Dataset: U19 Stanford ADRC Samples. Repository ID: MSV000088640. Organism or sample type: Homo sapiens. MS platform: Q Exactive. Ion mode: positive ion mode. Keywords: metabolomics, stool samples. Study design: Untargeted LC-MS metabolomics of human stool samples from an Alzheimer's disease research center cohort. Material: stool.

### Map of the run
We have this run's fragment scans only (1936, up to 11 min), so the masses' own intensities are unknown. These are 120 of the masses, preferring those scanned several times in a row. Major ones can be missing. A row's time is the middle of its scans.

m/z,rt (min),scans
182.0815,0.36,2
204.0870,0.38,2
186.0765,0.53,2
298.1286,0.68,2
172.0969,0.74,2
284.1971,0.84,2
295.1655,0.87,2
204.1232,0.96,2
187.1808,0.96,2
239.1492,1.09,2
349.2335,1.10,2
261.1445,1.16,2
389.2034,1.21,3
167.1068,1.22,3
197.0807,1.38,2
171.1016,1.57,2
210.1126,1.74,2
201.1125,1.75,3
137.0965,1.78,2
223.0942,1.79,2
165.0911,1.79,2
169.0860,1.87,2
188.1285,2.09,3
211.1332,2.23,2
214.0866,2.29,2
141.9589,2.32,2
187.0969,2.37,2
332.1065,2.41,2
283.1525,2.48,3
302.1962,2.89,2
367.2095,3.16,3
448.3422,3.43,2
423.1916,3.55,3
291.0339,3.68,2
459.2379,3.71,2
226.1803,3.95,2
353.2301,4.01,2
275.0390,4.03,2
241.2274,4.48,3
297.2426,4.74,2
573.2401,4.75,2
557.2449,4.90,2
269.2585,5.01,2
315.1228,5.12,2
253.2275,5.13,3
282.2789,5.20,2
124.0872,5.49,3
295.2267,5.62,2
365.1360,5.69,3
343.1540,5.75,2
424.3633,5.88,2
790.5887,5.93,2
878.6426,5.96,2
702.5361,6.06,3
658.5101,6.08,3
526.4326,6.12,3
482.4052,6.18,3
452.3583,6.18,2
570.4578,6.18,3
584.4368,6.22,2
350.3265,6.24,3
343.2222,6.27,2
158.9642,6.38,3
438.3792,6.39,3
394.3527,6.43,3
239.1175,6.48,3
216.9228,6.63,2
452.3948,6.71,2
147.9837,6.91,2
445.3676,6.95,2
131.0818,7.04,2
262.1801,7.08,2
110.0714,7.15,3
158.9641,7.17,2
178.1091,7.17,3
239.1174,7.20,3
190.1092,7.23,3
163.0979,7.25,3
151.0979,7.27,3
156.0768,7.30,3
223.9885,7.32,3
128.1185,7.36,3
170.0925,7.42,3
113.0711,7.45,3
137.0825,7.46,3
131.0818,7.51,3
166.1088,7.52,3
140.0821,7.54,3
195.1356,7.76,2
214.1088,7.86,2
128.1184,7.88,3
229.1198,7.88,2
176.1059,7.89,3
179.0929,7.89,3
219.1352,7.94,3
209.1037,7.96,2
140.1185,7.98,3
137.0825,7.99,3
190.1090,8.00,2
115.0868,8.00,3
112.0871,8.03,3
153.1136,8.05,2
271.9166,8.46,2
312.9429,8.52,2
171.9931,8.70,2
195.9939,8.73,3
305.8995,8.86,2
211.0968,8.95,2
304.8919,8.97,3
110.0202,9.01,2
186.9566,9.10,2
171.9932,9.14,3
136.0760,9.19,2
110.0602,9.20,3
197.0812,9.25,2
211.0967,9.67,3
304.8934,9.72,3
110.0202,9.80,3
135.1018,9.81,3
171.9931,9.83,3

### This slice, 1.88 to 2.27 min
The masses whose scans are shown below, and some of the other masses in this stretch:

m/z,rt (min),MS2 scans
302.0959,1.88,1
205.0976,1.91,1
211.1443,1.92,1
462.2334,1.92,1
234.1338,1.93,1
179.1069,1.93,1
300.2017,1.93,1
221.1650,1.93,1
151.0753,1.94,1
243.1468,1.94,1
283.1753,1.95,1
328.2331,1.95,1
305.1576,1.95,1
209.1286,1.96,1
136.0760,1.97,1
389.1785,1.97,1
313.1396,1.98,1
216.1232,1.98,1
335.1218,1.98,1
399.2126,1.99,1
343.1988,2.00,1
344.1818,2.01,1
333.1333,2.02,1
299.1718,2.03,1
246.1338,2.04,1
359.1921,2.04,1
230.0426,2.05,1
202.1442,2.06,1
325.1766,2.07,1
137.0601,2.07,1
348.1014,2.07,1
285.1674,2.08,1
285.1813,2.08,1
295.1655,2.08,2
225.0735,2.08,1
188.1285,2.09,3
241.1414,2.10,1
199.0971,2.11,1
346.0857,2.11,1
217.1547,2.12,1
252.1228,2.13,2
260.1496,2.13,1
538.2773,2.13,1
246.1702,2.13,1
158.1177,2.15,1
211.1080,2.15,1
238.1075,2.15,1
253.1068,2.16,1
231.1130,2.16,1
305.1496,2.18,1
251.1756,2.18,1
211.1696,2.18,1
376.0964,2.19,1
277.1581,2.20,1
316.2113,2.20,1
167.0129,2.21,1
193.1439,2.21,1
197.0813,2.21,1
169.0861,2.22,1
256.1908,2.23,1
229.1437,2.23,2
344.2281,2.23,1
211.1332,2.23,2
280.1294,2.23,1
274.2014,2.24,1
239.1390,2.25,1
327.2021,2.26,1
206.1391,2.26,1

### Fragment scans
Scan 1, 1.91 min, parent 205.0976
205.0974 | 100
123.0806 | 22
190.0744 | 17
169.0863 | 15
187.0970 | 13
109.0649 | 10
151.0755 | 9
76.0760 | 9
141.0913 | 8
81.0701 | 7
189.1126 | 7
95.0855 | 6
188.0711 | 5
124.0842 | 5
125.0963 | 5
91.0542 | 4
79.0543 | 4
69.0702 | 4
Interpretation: Likely formula C11H12N2O2 ([M+H]+, ion C11H13N2O2+).
Peaks:
  m/z 205.0974 C11H13N2O2+ precursor
  m/z 190.0744 C10H10N2O2+•
  m/z 188.0711 C11H10NO2+
  m/z 151.0755 C9H11O2+
  m/z 123.0806 C8H11O+
  m/z 109.0649 C7H9O+
  m/z 95.0855 C7H11+
  m/z 91.0542 C7H7+
  m/z 81.0701 C6H9+
  m/z 79.0543 C6H7+
  m/z 69.0702 C5H9+

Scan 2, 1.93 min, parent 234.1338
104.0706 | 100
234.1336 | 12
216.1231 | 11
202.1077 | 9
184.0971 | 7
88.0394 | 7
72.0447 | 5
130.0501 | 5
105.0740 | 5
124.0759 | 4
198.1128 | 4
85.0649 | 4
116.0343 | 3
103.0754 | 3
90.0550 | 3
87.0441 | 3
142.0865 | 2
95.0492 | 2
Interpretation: [M+H]+ of C10H19NO5; best candidate, uncertain: Methyl pantothenate, COC(=O)CCNC(=O)C(O)C(C)(C)CO. Class: Carboxylic acids and derivatives.
Candidates for C10H19NO5 [M+H]+, with the chance of each:
  65% Methyl pantothenate, COC(=O)CCNC(=O)C(O)C(C)(C)CO
  35% other
Peaks:
  m/z 234.1336 C10H20NO5+ precursor
  m/z 216.1231 C10H18NO4+
  m/z 202.1077 C9H16NO4+
  m/z 198.1128 C10H16NO3+
  m/z 184.0971 C9H14NO3+
  m/z 130.0501 C5H8NO3+
  m/z 124.0759 C7H10NO+
  m/z 104.0706 C4H10NO2+
  m/z 88.0394 C3H6NO2+
  m/z 72.0447 C3H6NO+

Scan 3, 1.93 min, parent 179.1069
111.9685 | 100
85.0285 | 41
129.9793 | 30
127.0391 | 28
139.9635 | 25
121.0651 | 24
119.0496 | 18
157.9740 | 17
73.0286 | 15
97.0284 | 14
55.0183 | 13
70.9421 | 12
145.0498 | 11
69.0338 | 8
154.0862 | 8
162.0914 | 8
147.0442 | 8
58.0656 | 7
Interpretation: Fragments with one fitting formula: 121.0651 C8H9O+, 97.0284 C5H5O2+, 85.0285 C4H5O2+, 73.0286 C3H5O2+, 69.0338 C4H5O+, 58.0656 C3H8N+, 55.0183 C3H3O+. Formula: undetermined. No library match.

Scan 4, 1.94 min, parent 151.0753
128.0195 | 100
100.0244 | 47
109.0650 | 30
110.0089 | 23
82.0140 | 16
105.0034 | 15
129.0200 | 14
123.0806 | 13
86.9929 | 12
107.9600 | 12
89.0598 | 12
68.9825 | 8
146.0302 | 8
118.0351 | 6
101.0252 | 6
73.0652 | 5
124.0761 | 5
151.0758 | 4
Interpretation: Ion formula C9H11O2+; adduct and structure open. Some main peaks are unassigned, so the spectrum may be mixed.

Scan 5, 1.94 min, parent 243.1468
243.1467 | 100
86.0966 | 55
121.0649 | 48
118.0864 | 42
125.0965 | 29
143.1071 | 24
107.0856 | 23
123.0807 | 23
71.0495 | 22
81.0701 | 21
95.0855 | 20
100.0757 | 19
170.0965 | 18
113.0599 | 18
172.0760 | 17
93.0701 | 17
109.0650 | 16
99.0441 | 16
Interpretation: Likely formula C13H20N2O ([M+Na]+, ion C13H20N2NaO+). Class: Benzene and substituted derivatives. Another ion of the same compound would help confirm this.
Peaks:
  m/z 243.1467 C13H20N2NaO+ precursor
  m/z 170.0965 C12H12N+
  m/z 125.0965 C8H13O+
  m/z 123.0807 C8H11O+
  m/z 121.0649 C8H9O+
  m/z 109.0650 C7H9O+
  m/z 107.0856 C8H11+
  m/z 100.0757 C5H10NO+
  m/z 95.0855 C7H11+
  m/z 93.0701 C7H9+
  m/z 86.0966 C5H12N+
  m/z 81.0701 C6H9+
  m/z 71.0495 C4H7O+

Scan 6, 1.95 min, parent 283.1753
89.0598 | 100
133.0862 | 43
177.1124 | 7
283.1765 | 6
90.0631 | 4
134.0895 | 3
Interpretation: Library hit: Hexaethylene glycol; C12H26O7; [M+H]+; OCCOCCOCCOCCOCCOCCO.
Peaks:
  m/z 283.1765 C12H27O7+ precursor
  m/z 177.1124 C8H17O4+
  m/z 133.0862 C6H13O3+
  m/z 89.0598 C4H9O2+

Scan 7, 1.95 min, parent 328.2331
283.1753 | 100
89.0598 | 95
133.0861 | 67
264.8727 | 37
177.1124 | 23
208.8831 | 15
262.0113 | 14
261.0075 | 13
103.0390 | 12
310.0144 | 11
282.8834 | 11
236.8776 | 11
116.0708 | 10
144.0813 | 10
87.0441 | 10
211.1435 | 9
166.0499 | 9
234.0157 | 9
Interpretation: Best ion formula, uncertain: C14H34NO7+.
Candidates for C14H30O7 [M+NH4]+, with the chance of each:
  27% CCOCCOCCOCCOCCOCCOCCO
  7% CCC(O)COCCOCCOCCOCCOCCO
  66% other
Peaks:
  m/z 283.1753 C12H27O7+
  m/z 177.1124 C8H17O4+
  m/z 133.0861 C6H13O3+
  m/z 103.0390 C4H7O3+
  m/z 89.0598 C4H9O2+
  m/z 87.0441 C4H7O2+

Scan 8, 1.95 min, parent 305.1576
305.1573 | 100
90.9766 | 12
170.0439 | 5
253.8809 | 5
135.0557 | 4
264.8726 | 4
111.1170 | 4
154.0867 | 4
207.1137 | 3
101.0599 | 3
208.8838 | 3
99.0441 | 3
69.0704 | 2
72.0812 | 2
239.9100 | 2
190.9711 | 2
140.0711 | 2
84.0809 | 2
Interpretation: Elutes with scan 6, and together they fit one molecule, C12H26O7, as [M+H]+ there and [M+Na]+ here. Without that clue: Fragments with one fitting formula: 154.0867 C8H12NO2+, 140.0711 C7H10NO2+, 111.1170 C8H15+, 101.0599 C5H9O2+, 99.0441 C5H7O2+, 84.0809 C5H10N+, 72.0812 C4H10N+, 69.0704 C5H9+. Formula: undetermined. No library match.

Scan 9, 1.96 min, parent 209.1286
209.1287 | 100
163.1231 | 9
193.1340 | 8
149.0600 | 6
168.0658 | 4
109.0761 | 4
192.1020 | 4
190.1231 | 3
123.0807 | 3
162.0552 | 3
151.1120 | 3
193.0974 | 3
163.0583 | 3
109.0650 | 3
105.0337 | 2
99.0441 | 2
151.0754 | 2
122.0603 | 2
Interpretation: Ion formula C11H17N2O2+; adduct and structure open.
Peaks:
  m/z 209.1287 C11H17N2O2+ precursor
  m/z 193.0974 C10H13N2O2+
  m/z 192.1020 C11H14NO2+
  m/z 163.1231 C10H15N2+
  m/z 151.1120 C10H15O+
  m/z 151.0754 C9H11O2+
  m/z 149.0600 C9H9O2+
  m/z 123.0807 C8H11O+
  m/z 122.0603 C7H8NO+
  m/z 109.0761 C6H9N2+
  m/z 109.0650 C7H9O+
  m/z 105.0337 C7H5O+
  m/z 99.0441 C5H7O2+

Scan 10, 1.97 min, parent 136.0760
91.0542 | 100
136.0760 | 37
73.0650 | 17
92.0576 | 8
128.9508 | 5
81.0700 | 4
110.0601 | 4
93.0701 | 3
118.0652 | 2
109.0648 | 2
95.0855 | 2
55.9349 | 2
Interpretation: Ion formula C8H10NO+; adduct and structure open. Class: Benzene and substituted derivatives.
Peaks:
  m/z 136.0760 C8H10NO+ precursor
  m/z 91.0542 C7H7+
  m/z 81.0700 C6H9+

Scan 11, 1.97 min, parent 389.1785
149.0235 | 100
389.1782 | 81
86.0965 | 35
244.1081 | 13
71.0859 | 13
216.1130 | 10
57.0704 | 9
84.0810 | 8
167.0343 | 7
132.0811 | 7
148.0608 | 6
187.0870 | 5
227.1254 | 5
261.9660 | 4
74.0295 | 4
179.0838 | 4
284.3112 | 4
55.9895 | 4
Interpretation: Fragments with one fitting formula: 148.0608 C5H10NO4+, 132.0811 C9H10N+, 86.0965 C5H12N+, 84.0810 C5H10N+, 71.0859 C5H11+, 57.0704 C4H9+. Commonly read as 86.0965 (leucine or isoleucine immonium), though other structures fit. Formula: undetermined. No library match.

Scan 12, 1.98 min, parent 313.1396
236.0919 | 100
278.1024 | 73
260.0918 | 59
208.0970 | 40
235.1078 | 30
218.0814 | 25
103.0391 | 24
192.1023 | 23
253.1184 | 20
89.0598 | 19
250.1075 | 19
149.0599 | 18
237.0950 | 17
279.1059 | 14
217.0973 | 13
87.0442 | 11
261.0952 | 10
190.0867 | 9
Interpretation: Likely formula C14H20N2O6 ([M+H]+, ion C14H21N2O6+).
Peaks:
  m/z 278.1024 C14H16NO5+
  m/z 260.0918 C14H14NO4+
  m/z 253.1184 C12H17N2O4+
  m/z 250.1075 C13H16NO4+
  m/z 236.0919 C12H14NO4+
  m/z 235.1078 C12H15N2O3+
  m/z 218.0814 C12H12NO3+
  m/z 217.0973 C12H13N2O2+
  m/z 208.0970 C11H14NO3+
  m/z 192.1023 C11H14NO2+
  m/z 190.0867 C11H12NO2+
  m/z 149.0599 C9H9O2+
  m/z 103.0391 C4H7O3+
  m/z 89.0598 C4H9O2+
  m/z 87.0442 C4H7O2+

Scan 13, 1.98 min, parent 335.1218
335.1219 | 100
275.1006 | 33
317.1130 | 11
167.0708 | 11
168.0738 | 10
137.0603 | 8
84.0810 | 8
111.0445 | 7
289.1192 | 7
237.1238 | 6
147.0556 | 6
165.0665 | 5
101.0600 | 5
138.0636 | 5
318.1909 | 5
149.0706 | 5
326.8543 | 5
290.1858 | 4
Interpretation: Appears at about the same time as scan 12, and together they fit one molecule, C14H20N2O6, as [M+H]+ there and [M+Na]+ here. So this ion is probably C14H20N2NaO6+.
Peaks:
  m/z 335.1219 C14H20N2NaO6+ precursor
  m/z 275.1006 C12H16N2NaO4+
  m/z 237.1238 C12H17N2O3+
  m/z 167.0708 C9H11O3+
  m/z 165.0665 C8H9N2O2+
  m/z 149.0706 C8H9N2O+
  m/z 147.0556 C8H7N2O+
  m/z 137.0603 C8H9O2+
  m/z 111.0445 C6H7O2+
  m/z 101.0600 C5H9O2+
  m/z 84.0810 C5H10N+

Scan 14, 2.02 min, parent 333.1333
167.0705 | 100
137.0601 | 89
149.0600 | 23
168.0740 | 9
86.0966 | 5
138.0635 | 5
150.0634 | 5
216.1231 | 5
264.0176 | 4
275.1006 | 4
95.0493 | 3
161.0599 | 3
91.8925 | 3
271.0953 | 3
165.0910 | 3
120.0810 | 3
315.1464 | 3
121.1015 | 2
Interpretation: Ion formula C18H21O6+; adduct and structure open.
Peaks:
  m/z 167.0705 C9H11O3+
  m/z 149.0600 C9H9O2+
  m/z 137.0601 C8H9O2+

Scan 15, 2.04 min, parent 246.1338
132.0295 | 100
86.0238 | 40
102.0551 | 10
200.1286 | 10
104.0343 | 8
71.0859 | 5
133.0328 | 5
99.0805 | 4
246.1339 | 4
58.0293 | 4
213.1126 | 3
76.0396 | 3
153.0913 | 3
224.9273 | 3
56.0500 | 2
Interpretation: Likely formula C11H19NO5 ([M+H]+, ion C11H20NO5+).
Candidates for C11H19NO5 [M+H]+, with the chance of each:
  20% CCCCCC(=O)CC(NCC(=O)O)C(=O)O (in silico)
  80% other
Peaks:
  m/z 246.1339 C11H20NO5+ precursor
  m/z 200.1286 C10H18NO3+
  m/z 132.0295 C4H6NO4+
  m/z 104.0343 C3H6NO3+
  m/z 102.0551 C4H8NO2+
  m/z 99.0805 C6H11O+
  m/z 86.0238 C3H4NO2+
  m/z 71.0859 C5H11+

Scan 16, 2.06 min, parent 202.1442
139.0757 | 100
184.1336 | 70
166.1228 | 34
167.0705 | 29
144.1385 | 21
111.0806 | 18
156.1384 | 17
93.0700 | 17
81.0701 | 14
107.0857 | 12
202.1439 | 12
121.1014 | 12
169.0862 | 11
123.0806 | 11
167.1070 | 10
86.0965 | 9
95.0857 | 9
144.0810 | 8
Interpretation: Ion formula C10H20NO3+; adduct and structure open.
Peaks:
  m/z 202.1439 C10H20NO3+ precursor
  m/z 184.1336 C10H18NO2+
  m/z 167.1070 C10H15O2+
  m/z 166.1228 C10H16NO+
  m/z 156.1384 C9H18NO+
  m/z 139.0757 C8H11O2+
  m/z 123.0806 C8H11O+
  m/z 121.1014 C9H13+
  m/z 111.0806 C7H11O+
  m/z 107.0857 C8H11+
  m/z 95.0857 C7H11+
  m/z 93.0700 C7H9+
  m/z 81.0701 C6H9+

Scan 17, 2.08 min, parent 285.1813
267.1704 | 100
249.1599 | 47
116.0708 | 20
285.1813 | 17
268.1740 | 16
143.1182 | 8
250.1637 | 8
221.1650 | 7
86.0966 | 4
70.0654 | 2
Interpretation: Best ion formula, uncertain: C14H25N2O4+.
Peaks:
  m/z 285.1813 C14H25N2O4+ precursor
  m/z 267.1704 C14H23N2O3+
  m/z 249.1599 C14H21N2O2+
  m/z 221.1650 C13H21N2O+
  m/z 143.1182 C7H15N2O+
  m/z 116.0708 C5H10NO2+

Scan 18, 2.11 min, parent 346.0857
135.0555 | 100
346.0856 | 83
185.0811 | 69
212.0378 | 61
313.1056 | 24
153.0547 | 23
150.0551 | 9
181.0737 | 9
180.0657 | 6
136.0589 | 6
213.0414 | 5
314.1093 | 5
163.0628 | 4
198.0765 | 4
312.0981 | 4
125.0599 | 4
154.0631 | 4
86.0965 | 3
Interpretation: Likely formula C16H15N3O4S ([M+H]+, ion C16H16N3O4S+).
Peaks:
  m/z 346.0856 C16H16N3O4S+ precursor
  m/z 313.1056 C16H15N3O4+•
  m/z 312.0981 C16H14N3O4+
  m/z 212.0378 C9H10NO3S+
  m/z 198.0765 C9H12NO4+
  m/z 180.0657 C9H10NO3+
  m/z 153.0547 C8H9O3+
  m/z 150.0551 C8H8NO2+
  m/z 135.0555 C7H7N2O+
  m/z 125.0599 C7H9O2+

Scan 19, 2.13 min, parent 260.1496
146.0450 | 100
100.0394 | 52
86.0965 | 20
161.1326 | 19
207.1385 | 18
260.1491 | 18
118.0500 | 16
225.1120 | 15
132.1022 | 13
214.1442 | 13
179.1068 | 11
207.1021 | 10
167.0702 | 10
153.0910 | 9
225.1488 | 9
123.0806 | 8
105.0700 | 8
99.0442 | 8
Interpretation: Likely formula C12H21NO5 ([M+H]+, ion C12H22NO5+). Class: Carboxylic acids and derivatives.
Peaks:
  m/z 260.1491 C12H22NO5+ precursor
  m/z 225.1120 C12H17O4+
  m/z 214.1442 C11H20NO3+
  m/z 207.1021 C12H15O3+
  m/z 179.1068 C11H15O2+
  m/z 167.0702 C9H11O3+
  m/z 153.0910 C9H13O2+
  m/z 146.0450 C5H8NO4+
  m/z 132.1022 C6H14NO2+
  m/z 123.0806 C8H11O+
  m/z 118.0500 C4H8NO3+
  m/z 105.0700 C8H9+
  m/z 100.0394 C4H6NO2+
  m/z 99.0442 C5H7O2+
  m/z 86.0965 C5H12N+

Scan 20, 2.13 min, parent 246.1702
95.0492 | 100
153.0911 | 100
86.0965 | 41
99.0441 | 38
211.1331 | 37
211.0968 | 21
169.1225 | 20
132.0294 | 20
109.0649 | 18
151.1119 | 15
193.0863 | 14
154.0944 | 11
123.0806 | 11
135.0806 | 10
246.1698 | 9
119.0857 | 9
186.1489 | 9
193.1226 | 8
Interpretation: Ion formula C12H24NO4+; adduct and structure open.
Peaks:
  m/z 246.1698 C12H24NO4+ precursor
  m/z 211.1331 C12H19O3+
  m/z 193.1226 C12H17O2+
  m/z 186.1489 C10H20NO2+
  m/z 169.1225 C10H17O2+
  m/z 153.0911 C9H13O2+
  m/z 151.1119 C10H15O+
  m/z 135.0806 C9H11O+
  m/z 123.0806 C8H11O+
  m/z 119.0857 C9H11+
  m/z 109.0649 C7H9O+
  m/z 99.0441 C5H7O2+
  m/z 95.0492 C6H7O+

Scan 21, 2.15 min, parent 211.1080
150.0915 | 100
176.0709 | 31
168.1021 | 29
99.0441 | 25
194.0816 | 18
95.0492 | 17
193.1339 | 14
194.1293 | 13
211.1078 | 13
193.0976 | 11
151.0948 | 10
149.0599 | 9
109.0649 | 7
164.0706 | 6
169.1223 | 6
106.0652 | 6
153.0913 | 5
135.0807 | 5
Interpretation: Likely formula C10H14N2O3 ([M+H]+, ion C10H15N2O3+).
Peaks:
  m/z 211.1078 C10H15N2O3+ precursor
  m/z 194.0816 C10H12NO3+
  m/z 193.0976 C10H13N2O2+
  m/z 176.0709 C10H10NO2+
  m/z 168.1021 C9H14NO2+
  m/z 164.0706 C9H10NO2+
  m/z 153.0913 C9H13O2+
  m/z 150.0915 C9H12NO+
  m/z 149.0599 C9H9O2+
  m/z 135.0807 C9H11O+
  m/z 109.0649 C7H9O+
  m/z 106.0652 C7H8N+
  m/z 99.0441 C5H7O2+
  m/z 95.0492 C6H7O+

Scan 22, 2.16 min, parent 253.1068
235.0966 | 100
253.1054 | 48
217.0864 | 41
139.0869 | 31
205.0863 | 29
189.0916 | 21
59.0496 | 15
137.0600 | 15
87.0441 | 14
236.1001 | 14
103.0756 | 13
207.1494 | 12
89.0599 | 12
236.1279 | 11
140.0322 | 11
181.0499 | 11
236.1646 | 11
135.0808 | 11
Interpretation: Likely formula C13H16O5 ([M+H]+, ion C13H17O5+).
Peaks:
  m/z 253.1054 C13H17O5+ precursor
  m/z 235.0966 C13H15O4+
  m/z 217.0864 C13H13O3+
  m/z 205.0863 C12H13O3+
  m/z 189.0916 C12H13O2+
  m/z 181.0499 C9H9O4+
  m/z 137.0600 C8H9O2+
  m/z 135.0808 C9H11O+
  m/z 103.0756 C5H11O2+
  m/z 89.0599 C4H9O2+
  m/z 87.0441 C4H7O2+
  m/z 59.0496 C3H7O+

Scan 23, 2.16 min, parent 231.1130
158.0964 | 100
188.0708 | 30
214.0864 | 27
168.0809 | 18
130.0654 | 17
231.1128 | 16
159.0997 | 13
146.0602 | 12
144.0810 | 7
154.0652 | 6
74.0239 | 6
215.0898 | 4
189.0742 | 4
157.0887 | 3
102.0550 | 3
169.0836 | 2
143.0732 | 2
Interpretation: [M+H]+ of Tetrahydroharman-3-carboxylic acid (C13H14N2O2); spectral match. CC1NC(C(=O)O)Cc2c1[nH]c1ccccc21.
Peaks:
  m/z 231.1128 C13H15N2O2+ precursor
  m/z 214.0864 C13H12NO2+
  m/z 188.0708 C11H10NO2+
  m/z 168.0809 C12H10N+
  m/z 158.0964 C11H12N+
  m/z 154.0652 C11H8N+
  m/z 146.0602 C9H8NO+
  m/z 144.0810 C10H10N+
  m/z 130.0654 C9H8N+ indolylmethyl (quinolinium)
  m/z 102.0550 C4H8NO2+
  m/z 74.0239 C2H4NO2+

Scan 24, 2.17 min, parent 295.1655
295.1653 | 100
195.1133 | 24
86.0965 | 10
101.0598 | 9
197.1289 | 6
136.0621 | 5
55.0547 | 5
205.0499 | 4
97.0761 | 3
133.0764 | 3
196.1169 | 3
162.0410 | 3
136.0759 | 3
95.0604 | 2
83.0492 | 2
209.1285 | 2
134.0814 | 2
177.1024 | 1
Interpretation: Ion formula C15H23N2O4+; adduct and structure open.
Peaks:
  m/z 295.1653 C15H23N2O4+ precursor
  m/z 209.1285 C11H17N2O2+
  m/z 197.1289 C10H17N2O2+
  m/z 195.1133 C10H15N2O2+
  m/z 177.1024 C10H13N2O+
  m/z 136.0759 C8H10NO+
  m/z 134.0814 C5H12NO3+
  m/z 133.0764 C8H9N2+
  m/z 101.0598 C5H9O2+
  m/z 97.0761 C5H9N2+
  m/z 95.0604 C5H7N2+
  m/z 86.0965 C5H12N+
  m/z 83.0492 C5H7O+
  m/z 55.0547 C4H7+

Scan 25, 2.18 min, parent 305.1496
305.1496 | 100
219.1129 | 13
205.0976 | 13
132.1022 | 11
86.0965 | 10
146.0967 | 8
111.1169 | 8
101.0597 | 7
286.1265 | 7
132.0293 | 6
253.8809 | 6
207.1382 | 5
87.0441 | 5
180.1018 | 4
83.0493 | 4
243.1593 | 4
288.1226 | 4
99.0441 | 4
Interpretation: Best ion formula, uncertain: C16H21N2O4+.
Peaks:
  m/z 305.1496 C16H21N2O4+ precursor
  m/z 288.1226 C16H18NO4+
  m/z 219.1129 C12H15N2O2+
  m/z 207.1382 C13H19O2+
  m/z 205.0976 C11H13N2O2+
  m/z 180.1018 C10H14NO2+
  m/z 146.0967 C10H12N+
  m/z 132.1022 C6H14NO2+
  m/z 132.0293 C4H6NO4+
  m/z 111.1169 C8H15+
  m/z 101.0597 C5H9O2+
  m/z 99.0441 C5H7O2+
  m/z 87.0441 C4H7O2+
  m/z 86.0965 C5H12N+
  m/z 83.0493 C5H7O+

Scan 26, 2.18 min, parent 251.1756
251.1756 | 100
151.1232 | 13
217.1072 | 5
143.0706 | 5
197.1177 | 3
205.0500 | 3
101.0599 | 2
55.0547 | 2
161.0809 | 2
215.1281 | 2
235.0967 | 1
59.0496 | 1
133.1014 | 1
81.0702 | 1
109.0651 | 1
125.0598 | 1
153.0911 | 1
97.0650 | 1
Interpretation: Best ion formula, uncertain: C14H23N2O2+. A better scan would help confirm this.

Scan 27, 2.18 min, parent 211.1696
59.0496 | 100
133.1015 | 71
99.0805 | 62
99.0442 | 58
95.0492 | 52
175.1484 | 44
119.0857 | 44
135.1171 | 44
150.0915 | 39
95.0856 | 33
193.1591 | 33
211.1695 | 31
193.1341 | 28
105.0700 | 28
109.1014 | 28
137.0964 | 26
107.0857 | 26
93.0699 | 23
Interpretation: Likely formula C13H22O2 ([M+H]+, ion C13H23O2+).
Peaks:
  m/z 211.1695 C13H23O2+ precursor
  m/z 193.1591 C13H21O+
  m/z 175.1484 C13H19+
  m/z 137.0964 C9H13O+
  m/z 135.1171 C10H15+
  m/z 133.1015 C10H13+
  m/z 109.1014 C8H13+
  m/z 107.0857 C8H11+
  m/z 105.0700 C8H9+
  m/z 99.0805 C6H11O+
  m/z 99.0442 C5H7O2+
  m/z 95.0856 C7H11+
  m/z 95.0492 C6H7O+
  m/z 93.0699 C7H9+
  m/z 59.0496 C3H7O+

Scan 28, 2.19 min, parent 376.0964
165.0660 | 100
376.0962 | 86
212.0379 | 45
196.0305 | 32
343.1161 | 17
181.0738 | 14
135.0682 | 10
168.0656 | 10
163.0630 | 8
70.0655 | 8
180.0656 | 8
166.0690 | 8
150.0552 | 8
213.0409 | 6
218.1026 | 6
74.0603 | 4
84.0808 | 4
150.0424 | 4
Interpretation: Likely formula C17H17N3O5S ([M+H]+, ion C17H18N3O5S+). Class: Benzimidazoles.
Peaks:
  m/z 376.0962 C17H18N3O5S+ precursor
  m/z 343.1161 C17H17N3O5+•
  m/z 212.0379 C9H10NO3S+
  m/z 181.0738 C9H11NO3+•
  m/z 180.0656 C9H10NO3+
  m/z 168.0656 C8H10NO3+
  m/z 165.0660 C8H9N2O2+
  m/z 150.0552 C8H8NO2+
  m/z 84.0808 C5H10N+
  m/z 74.0603 C3H8NO+
  m/z 70.0655 C4H8N+

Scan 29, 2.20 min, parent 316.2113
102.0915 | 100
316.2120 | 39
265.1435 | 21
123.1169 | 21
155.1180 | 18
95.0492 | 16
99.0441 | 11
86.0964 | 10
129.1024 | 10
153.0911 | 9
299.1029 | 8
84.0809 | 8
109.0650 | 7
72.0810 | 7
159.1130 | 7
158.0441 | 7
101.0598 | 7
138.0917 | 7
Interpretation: Likely formula C16H29NO5 ([M+H]+, ion C16H30NO5+). A better scan would help confirm this.
Candidates for C16H29NO5 [M+H]+, with the chance of each:
  11% COC(=O)CCC(=O)OCCN1C(C)(C)CC(O)CC1(C)C
  89% other
Peaks:
  m/z 316.2120 C16H30NO5+ precursor
  m/z 158.0441 C6H8NO4+
  m/z 153.0911 C9H13O2+
  m/z 138.0917 C8H12NO+
  m/z 123.1169 C9H15+
  m/z 109.0650 C7H9O+
  m/z 102.0915 C5H12NO+
  m/z 101.0598 C5H9O2+
  m/z 99.0441 C5H7O2+
  m/z 95.0492 C6H7O+
  m/z 86.0964 C5H12N+
  m/z 84.0809 C5H10N+
  m/z 72.0810 C4H10N+

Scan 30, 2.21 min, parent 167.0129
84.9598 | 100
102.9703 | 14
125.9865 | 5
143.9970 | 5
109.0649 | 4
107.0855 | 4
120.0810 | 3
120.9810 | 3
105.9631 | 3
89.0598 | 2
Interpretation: Reads as inorganic or metal-containing ion.

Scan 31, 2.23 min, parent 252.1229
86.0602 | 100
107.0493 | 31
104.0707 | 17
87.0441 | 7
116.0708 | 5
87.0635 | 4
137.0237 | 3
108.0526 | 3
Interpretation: Likely formula C13H17NO4 ([M+H]+, ion C13H18NO4+).
Candidates for C13H17NO4 [M+H]+, with the chance of each:
  21% O=C(O)CCCNC(=O)CCc1ccc(O)cc1 (in silico)
  79% other
Peaks:
  m/z 116.0708 C5H10NO2+
  m/z 107.0493 C7H7O+
  m/z 104.0707 C4H10NO2+
  m/z 87.0441 C4H7O2+
  m/z 86.0602 C4H8NO+

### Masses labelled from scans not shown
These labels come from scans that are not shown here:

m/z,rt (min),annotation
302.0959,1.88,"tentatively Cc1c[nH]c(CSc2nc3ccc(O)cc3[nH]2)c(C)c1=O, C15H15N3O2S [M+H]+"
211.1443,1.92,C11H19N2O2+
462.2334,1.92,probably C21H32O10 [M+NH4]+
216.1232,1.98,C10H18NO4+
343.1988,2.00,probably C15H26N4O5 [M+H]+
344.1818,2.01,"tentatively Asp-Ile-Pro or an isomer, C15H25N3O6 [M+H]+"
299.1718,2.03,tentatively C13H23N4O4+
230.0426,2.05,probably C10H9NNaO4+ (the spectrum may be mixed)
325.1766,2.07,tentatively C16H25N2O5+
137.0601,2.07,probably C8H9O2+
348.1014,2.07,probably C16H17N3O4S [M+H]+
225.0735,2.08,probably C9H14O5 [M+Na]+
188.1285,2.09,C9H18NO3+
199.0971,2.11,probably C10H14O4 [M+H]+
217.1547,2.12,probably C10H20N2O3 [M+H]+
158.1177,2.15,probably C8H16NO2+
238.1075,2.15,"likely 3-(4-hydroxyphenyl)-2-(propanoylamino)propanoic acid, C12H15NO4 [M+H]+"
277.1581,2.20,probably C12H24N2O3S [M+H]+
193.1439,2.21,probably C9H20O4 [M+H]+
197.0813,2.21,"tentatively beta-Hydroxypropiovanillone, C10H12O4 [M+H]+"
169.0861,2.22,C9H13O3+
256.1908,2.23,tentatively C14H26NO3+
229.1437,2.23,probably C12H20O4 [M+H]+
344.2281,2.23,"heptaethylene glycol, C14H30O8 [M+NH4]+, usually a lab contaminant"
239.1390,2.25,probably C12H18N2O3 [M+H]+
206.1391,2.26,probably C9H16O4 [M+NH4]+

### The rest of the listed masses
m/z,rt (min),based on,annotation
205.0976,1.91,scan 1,probably C11H12N2O2 [M+H]+
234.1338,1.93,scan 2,"tentatively Methyl pantothenate, C10H19NO5 [M+H]+"
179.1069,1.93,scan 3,unlabelled
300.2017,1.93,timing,"probably [M+NH4]+ of the molecule that gives 283.1753 (putatively Hexaethylene glycol), usually a lab contaminant"
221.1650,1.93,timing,probably [M+H]+ of the molecule that gives 243.1468 (C13H20N2O)
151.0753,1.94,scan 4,probably C9H11O2+ (the spectrum may be mixed)
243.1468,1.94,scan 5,probably C13H20N2O [M+Na]+
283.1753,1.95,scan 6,"putatively Hexaethylene glycol, C12H26O7 [M+H]+, usually a lab contaminant"
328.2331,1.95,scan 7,tentatively C14H34NO7+
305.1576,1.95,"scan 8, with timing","probably [M+Na]+ of the molecule that gives 283.1753 (putatively Hexaethylene glycol), usually a lab contaminant"
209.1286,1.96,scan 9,C11H17N2O2+
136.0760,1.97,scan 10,C8H10NO+
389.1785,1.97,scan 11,unlabelled
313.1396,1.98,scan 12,probably C14H20N2O6 [M+H]+
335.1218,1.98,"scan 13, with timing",probably [M+Na]+ of the molecule that gives 313.1396 (C14H20N2O6)
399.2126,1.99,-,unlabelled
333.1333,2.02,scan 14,C18H21O6+
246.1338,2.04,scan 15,probably C11H19NO5 [M+H]+
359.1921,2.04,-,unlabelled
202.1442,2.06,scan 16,C10H20NO3+
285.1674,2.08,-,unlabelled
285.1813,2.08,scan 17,tentatively C14H25N2O4+
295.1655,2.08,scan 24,C15H23N2O4+
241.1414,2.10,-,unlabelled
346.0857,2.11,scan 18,probably C16H15N3O4S [M+H]+
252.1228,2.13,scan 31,probably C13H17NO4 [M+H]+
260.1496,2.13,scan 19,probably C12H21NO5 [M+H]+
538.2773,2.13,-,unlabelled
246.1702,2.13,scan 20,C12H24NO4+
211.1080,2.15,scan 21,probably C10H14N2O3 [M+H]+
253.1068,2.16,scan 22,probably C13H16O5 [M+H]+
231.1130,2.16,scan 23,"putatively Tetrahydroharman-3-carboxylic acid, C13H14N2O2 [M+H]+"
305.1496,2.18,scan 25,tentatively C16H21N2O4+
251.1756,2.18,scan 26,tentatively C14H23N2O2+
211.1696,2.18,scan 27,probably C13H22O2 [M+H]+
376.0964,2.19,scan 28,probably C17H17N3O5S [M+H]+
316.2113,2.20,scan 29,probably C16H29NO5 [M+H]+
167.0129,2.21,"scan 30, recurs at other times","probably an inorganic or metal-containing ion (perhaps background, or a peak's tail)"
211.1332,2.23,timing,probably [M+H-H2O]+ of the molecule that gives 229.1437 (C12H20O4)
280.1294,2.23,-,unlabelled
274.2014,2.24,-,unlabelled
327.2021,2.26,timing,"probably [M+H]+ of the molecule that gives 344.2281 (heptaethylene glycol), usually a lab contaminant"

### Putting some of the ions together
- At 1.94 min, 2 masses probably come from one molecule, C13H20N2O: 243.1468 [M+Na]+ and 221.1650 [M+H]+.
- At 1.95 min, 3 masses probably come from one molecule, putatively Hexaethylene glycol (C12H26O7), usually a lab contaminant: 283.1753 [M+H]+, 305.1576 [M+Na]+ and 300.2017 [M+NH4]+.
- At 1.98 min, 2 masses probably come from one molecule, C14H20N2O6: 313.1396 [M+H]+ and 335.1218 [M+Na]+.
- At 2.23 min, 2 masses probably come from one molecule, C12H20O4: 229.1437 [M+H]+ and 211.1332 [M+H-H2O]+.
- At 2.23 min, 2 masses probably come from one molecule, heptaethylene glycol (C14H30O8), usually a lab contaminant: 344.2281 [M+NH4]+ and 327.2021 [M+H]+.